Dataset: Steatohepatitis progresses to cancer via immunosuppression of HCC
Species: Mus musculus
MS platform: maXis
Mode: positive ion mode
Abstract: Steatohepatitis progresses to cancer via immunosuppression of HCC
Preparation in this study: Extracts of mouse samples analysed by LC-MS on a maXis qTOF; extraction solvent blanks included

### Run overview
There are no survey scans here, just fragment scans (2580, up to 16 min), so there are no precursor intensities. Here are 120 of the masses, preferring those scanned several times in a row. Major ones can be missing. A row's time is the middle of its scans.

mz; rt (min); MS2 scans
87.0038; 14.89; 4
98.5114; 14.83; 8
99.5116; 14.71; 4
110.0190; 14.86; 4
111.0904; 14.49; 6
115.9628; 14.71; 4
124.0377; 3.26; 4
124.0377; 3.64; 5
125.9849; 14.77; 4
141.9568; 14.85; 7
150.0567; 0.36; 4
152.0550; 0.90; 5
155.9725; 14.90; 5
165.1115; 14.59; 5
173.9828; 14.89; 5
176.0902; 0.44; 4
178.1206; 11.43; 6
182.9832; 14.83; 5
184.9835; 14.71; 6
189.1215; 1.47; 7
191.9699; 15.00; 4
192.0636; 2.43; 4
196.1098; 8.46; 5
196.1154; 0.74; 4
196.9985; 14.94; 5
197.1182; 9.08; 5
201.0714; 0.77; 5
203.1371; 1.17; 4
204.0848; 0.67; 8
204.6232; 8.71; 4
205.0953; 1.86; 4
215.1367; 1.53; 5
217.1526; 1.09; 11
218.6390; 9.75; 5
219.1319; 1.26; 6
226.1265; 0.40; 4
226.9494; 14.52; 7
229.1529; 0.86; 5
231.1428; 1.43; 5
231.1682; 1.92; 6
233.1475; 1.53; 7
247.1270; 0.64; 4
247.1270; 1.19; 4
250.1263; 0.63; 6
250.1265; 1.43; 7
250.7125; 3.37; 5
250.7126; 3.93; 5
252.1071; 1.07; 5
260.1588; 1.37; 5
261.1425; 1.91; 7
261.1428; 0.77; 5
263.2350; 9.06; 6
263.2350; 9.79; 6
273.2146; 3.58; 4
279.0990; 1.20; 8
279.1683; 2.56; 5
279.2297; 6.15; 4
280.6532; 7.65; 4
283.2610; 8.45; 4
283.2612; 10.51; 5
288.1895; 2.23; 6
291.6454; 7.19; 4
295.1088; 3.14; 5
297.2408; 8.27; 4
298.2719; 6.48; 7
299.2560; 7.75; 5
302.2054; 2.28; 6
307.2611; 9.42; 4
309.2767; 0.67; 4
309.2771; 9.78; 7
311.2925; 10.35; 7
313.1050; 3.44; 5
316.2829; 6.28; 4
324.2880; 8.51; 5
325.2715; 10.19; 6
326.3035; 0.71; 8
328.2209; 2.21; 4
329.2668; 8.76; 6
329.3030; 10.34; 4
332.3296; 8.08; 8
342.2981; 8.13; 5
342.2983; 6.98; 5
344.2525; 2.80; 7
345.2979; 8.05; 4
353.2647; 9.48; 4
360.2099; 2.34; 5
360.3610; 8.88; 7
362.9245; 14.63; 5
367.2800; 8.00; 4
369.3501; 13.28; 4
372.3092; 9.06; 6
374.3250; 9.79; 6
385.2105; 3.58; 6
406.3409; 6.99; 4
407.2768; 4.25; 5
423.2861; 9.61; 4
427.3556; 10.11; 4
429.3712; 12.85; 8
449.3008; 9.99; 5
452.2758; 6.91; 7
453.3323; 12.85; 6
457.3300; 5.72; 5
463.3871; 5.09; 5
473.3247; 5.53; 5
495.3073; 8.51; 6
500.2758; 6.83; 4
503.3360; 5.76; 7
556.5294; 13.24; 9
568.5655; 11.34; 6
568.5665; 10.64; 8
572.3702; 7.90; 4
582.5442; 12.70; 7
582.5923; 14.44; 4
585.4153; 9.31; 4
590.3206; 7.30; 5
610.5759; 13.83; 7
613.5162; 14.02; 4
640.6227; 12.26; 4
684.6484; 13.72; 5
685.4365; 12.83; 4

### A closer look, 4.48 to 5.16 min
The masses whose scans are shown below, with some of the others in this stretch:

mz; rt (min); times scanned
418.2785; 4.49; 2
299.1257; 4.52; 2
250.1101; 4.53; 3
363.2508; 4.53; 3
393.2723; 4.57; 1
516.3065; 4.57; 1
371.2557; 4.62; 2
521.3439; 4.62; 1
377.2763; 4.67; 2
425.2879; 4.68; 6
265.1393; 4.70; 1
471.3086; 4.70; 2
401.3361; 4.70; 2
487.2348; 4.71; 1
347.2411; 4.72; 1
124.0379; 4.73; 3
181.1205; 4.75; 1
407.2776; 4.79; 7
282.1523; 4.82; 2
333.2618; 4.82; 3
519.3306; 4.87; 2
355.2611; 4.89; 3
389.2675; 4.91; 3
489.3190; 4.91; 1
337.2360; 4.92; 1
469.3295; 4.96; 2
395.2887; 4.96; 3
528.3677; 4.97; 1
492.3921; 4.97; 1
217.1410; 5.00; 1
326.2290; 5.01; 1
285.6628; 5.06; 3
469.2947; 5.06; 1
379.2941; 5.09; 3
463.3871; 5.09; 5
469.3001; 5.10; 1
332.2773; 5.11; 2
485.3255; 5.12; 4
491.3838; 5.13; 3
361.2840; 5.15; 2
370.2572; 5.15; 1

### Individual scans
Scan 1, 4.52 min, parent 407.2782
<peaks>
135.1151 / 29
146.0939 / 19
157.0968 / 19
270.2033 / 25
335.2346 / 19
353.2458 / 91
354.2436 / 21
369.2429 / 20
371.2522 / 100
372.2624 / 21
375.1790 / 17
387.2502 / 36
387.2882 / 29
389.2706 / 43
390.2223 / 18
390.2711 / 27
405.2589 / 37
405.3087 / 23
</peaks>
Composition C24H39O5+; not identified further.

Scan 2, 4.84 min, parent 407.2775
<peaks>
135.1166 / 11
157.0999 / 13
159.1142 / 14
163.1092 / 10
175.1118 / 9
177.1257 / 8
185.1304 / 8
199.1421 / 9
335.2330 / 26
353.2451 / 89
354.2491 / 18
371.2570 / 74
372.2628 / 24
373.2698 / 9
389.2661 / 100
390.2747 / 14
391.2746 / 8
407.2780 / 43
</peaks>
[M+H]+ of C24H38O5; a weak lead is 3-Dehydrocholic acid, CC(CCC(=O)O)C1CCC2C3C(O)CC4CC(=O)CCC4(C)C3CC(O)C12C or something close to it. (p = 0.51).
Possible structures for C24H38O5 [M+H]+ (probability):
- 3-Dehydrocholic acid, CC(CCC(=O)O)C1CCC2C3C(O)CC4CC(=O)CCC4(C)C3CC(O)C12C (24%)
- something else (76%)

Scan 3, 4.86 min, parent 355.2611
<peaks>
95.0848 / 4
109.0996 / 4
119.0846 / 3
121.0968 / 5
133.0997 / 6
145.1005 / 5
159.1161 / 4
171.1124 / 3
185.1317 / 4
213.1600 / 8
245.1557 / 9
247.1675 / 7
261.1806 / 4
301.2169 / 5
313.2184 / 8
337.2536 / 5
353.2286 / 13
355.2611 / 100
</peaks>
Ion formula probably C24H35O2+. Possibly formed in the source.

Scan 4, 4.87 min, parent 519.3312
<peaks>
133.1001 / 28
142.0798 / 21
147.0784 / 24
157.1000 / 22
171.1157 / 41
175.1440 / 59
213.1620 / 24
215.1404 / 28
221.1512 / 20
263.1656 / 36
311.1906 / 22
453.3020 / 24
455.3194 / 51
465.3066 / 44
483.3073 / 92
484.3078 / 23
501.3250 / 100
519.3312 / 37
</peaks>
Composition C30H47O7+; not identified further. A better scan would help confirm this.

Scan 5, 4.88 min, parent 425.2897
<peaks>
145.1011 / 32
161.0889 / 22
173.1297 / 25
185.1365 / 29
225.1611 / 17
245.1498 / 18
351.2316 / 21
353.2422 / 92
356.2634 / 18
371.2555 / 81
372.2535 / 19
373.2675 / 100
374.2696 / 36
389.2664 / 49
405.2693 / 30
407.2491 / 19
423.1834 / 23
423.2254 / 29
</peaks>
Assigned ions: 389.2664 C24H37O4+, 371.2555 C24H35O3+, 353.2422 C24H33O2+, 145.1011 C11H13+. Ion formula probably C24H41O6+.

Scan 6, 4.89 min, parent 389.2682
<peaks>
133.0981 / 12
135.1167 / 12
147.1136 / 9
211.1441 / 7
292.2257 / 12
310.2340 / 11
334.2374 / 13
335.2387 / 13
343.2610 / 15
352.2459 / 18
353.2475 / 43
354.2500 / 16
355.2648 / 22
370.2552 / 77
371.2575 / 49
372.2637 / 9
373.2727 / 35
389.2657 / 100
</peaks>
Ion formula probably C24H37O4+. Possibly formed in the source.

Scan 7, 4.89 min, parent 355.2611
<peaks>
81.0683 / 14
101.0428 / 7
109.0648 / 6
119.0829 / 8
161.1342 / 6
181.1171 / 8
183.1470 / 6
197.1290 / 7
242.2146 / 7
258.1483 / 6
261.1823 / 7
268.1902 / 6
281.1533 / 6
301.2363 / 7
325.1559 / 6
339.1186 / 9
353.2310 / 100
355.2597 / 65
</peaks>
Composition C24H35O2+; not identified further. A better scan would help confirm this. Much of the strong signal is not assigned to this ion.

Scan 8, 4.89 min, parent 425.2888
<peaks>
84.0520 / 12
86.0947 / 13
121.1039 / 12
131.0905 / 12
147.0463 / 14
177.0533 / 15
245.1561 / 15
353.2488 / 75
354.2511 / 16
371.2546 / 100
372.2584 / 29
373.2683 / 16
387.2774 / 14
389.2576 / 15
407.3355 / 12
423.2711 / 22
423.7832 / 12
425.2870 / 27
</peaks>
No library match. Formula: undetermined. Mass differences fit 3 H2O to 371.2546. Low-mass fragments fit 86.0947 C5H12N+.

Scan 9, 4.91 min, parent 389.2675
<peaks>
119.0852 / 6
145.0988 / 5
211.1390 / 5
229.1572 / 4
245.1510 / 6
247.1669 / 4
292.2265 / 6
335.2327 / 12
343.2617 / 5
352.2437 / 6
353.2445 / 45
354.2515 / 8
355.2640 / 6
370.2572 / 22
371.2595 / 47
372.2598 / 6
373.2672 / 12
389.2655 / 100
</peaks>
Composition C24H37O4+; not identified further. Possibly formed in the source.

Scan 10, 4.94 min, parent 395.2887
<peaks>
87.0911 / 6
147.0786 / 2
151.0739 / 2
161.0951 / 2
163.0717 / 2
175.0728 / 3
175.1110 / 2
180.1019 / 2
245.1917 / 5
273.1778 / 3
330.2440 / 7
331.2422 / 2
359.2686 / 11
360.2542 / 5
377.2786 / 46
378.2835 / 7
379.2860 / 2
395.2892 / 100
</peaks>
C22H39N2O4+; most likely C22H38N2O4 as [M+H]+. No structure assigned. A better scan would help confirm this. (p = 0.71)

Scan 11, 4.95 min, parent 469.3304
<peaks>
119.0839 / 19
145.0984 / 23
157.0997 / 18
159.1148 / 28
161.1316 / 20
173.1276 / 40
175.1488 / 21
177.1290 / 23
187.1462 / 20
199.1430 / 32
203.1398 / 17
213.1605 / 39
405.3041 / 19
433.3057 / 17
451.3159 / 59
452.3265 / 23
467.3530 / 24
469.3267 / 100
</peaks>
Fragment formulas: 451.3159 C30H43O3+, 213.1605 C16H21+, 161.1316 C12H17+, 159.1148 C12H15+. Ion formula probably C30H45O4+.

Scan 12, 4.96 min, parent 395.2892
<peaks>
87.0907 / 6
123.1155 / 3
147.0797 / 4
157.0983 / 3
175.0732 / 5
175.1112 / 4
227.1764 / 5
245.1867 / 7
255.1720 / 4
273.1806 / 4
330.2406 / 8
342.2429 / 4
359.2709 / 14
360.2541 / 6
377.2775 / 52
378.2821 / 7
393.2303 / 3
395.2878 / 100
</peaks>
C22H39N2O4+; most likely C22H38N2O4 as [M+H]+. No structure assigned. A better scan would help confirm this. (p = 0.71)

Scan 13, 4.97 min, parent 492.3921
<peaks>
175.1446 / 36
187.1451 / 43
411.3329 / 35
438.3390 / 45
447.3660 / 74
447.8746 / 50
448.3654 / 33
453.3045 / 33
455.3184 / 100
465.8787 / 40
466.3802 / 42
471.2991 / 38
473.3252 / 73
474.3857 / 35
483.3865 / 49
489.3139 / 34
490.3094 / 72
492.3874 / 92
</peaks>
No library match. Formula: undetermined. Mass differences fit CH3NO to 447.3660.

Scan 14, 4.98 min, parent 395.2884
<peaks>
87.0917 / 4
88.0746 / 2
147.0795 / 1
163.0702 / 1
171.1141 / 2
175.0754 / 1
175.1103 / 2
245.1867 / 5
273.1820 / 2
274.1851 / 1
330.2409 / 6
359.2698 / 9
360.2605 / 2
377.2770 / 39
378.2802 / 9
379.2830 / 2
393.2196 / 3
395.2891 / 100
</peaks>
C22H39N2O4+; most likely C22H38N2O4 as [M+H]+. No structure assigned. A better scan would help confirm this. (p = 0.71)

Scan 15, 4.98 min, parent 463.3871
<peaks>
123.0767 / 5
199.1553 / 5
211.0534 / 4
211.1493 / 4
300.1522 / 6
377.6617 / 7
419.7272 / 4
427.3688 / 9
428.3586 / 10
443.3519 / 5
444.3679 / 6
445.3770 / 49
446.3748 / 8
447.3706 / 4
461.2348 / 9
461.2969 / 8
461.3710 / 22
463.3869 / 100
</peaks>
Composition C28H51N2O3+; not identified further. A better scan would help confirm this.

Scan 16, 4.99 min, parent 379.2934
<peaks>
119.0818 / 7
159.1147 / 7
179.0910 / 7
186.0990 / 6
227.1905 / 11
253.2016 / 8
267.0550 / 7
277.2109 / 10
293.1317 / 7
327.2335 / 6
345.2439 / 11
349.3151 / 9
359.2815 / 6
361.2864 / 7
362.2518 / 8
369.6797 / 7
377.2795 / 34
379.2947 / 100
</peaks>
Ion formula probably C22H39N2O3+. A better scan would help confirm this.

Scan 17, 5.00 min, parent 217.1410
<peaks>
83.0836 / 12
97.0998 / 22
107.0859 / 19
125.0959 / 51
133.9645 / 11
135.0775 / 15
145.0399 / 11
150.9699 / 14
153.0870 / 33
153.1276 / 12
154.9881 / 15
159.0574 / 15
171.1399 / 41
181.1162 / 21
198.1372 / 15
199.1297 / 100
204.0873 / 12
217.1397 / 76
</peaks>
Ion formula probably C11H21O4+.

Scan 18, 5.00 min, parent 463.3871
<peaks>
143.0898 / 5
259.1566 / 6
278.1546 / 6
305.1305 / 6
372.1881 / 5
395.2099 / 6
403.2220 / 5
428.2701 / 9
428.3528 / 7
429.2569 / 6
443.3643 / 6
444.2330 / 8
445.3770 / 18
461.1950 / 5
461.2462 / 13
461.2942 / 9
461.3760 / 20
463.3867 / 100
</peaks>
Composition C28H51N2O3+; not identified further. A better scan would help confirm this.

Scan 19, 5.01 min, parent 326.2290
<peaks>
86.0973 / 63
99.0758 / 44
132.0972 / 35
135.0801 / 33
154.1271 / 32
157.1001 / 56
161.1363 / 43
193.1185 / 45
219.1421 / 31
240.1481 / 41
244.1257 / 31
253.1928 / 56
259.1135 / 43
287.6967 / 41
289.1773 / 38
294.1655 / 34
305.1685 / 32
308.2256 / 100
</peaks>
Ion formula probably C18H32NO4+. A better scan would help confirm this. Much of the strong signal is not assigned to this ion.

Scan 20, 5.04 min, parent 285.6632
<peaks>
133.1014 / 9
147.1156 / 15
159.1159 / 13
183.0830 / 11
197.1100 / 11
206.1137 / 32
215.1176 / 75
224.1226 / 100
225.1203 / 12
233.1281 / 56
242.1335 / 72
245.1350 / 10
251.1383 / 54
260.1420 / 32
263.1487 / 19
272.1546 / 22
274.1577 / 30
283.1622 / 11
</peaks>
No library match. Formula: undetermined.

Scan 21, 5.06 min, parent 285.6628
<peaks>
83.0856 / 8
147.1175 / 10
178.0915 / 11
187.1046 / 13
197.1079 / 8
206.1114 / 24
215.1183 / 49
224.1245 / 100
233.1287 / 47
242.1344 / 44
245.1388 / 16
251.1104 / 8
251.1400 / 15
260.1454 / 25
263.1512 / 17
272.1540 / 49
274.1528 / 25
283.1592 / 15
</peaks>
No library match. Formula: undetermined. Low-mass fragments fit 83.0856 C6H11+.

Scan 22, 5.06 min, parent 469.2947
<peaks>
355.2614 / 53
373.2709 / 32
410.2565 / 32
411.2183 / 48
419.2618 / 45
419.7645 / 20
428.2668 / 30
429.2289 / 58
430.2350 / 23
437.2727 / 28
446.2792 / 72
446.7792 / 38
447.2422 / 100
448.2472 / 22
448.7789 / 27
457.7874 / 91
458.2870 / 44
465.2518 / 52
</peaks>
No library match. Formula: undetermined.

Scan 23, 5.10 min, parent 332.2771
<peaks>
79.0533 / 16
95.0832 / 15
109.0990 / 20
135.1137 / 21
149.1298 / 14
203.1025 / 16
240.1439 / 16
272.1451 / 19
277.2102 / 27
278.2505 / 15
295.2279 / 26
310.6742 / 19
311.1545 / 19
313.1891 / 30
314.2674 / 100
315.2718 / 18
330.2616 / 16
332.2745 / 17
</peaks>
Ion formula probably C18H38NO4+.

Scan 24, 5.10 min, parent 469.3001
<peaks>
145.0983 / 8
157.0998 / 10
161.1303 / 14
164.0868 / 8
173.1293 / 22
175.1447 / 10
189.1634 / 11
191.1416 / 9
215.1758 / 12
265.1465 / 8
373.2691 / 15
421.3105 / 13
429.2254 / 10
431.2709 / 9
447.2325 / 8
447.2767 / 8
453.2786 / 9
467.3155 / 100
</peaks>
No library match. Formula: undetermined. Low-mass fragments fit 157.0998 C12H13+.

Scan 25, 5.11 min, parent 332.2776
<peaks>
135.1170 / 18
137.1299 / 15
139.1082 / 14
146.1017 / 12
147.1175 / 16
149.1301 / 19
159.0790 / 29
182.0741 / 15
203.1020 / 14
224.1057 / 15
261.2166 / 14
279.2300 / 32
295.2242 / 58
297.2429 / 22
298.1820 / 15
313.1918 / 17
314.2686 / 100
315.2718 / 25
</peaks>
Ion formula probably C18H38NO4+.

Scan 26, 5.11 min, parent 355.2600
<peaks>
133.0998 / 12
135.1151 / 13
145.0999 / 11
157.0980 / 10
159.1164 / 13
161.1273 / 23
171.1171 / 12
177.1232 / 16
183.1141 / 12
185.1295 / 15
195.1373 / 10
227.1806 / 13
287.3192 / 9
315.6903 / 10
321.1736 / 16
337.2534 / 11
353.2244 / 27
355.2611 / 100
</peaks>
Composition C24H35O2+; not identified further. A better scan would help confirm this.

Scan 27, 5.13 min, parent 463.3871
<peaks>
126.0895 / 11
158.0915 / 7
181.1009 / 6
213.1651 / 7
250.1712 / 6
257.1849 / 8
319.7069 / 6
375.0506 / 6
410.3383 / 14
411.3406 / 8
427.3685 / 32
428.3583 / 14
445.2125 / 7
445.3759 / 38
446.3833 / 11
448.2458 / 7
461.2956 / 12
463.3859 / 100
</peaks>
Composition C28H51N2O3+; not identified further. A better scan would help confirm this.

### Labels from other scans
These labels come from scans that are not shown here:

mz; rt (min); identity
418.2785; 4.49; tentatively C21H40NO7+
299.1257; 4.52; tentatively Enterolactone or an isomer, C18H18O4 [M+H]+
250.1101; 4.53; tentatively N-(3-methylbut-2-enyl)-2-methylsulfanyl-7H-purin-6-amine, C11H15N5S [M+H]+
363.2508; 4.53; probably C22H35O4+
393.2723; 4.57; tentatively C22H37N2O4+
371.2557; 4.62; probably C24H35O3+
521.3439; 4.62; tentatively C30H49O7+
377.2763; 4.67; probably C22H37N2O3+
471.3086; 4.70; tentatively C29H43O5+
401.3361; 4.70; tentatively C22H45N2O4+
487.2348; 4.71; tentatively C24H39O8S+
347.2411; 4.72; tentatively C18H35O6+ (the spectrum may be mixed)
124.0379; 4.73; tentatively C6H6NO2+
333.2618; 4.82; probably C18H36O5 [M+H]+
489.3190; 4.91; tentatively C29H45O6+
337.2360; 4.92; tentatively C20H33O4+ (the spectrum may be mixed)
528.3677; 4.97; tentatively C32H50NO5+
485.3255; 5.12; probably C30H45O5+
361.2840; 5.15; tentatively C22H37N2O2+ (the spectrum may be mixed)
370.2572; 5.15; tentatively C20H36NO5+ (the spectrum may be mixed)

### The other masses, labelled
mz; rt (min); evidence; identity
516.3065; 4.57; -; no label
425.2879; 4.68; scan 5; tentatively C24H41O6+
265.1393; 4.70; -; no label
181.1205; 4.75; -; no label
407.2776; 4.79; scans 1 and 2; tentatively 3-Dehydrocholic acid or an isomer, C24H38O5 [M+H]+
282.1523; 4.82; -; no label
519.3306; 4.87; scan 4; probably C30H47O7+
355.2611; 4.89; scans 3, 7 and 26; tentatively C24H35O2+
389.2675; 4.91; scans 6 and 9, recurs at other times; tentatively C24H37O4+ (perhaps background, or a peak's tail)
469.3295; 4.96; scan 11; tentatively C30H45O4+
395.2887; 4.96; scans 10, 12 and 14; probably C22H38N2O4 [M+H]+
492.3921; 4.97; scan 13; no label
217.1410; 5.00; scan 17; tentatively C11H21O4+
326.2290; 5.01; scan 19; tentatively C18H32NO4+ (the spectrum may be mixed)
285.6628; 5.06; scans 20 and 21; no label
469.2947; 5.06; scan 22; no label
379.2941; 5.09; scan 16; tentatively C22H39N2O3+
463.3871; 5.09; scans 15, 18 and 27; probably C28H51N2O3+
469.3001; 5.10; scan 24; no label
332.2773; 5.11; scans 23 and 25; tentatively C18H38NO4+
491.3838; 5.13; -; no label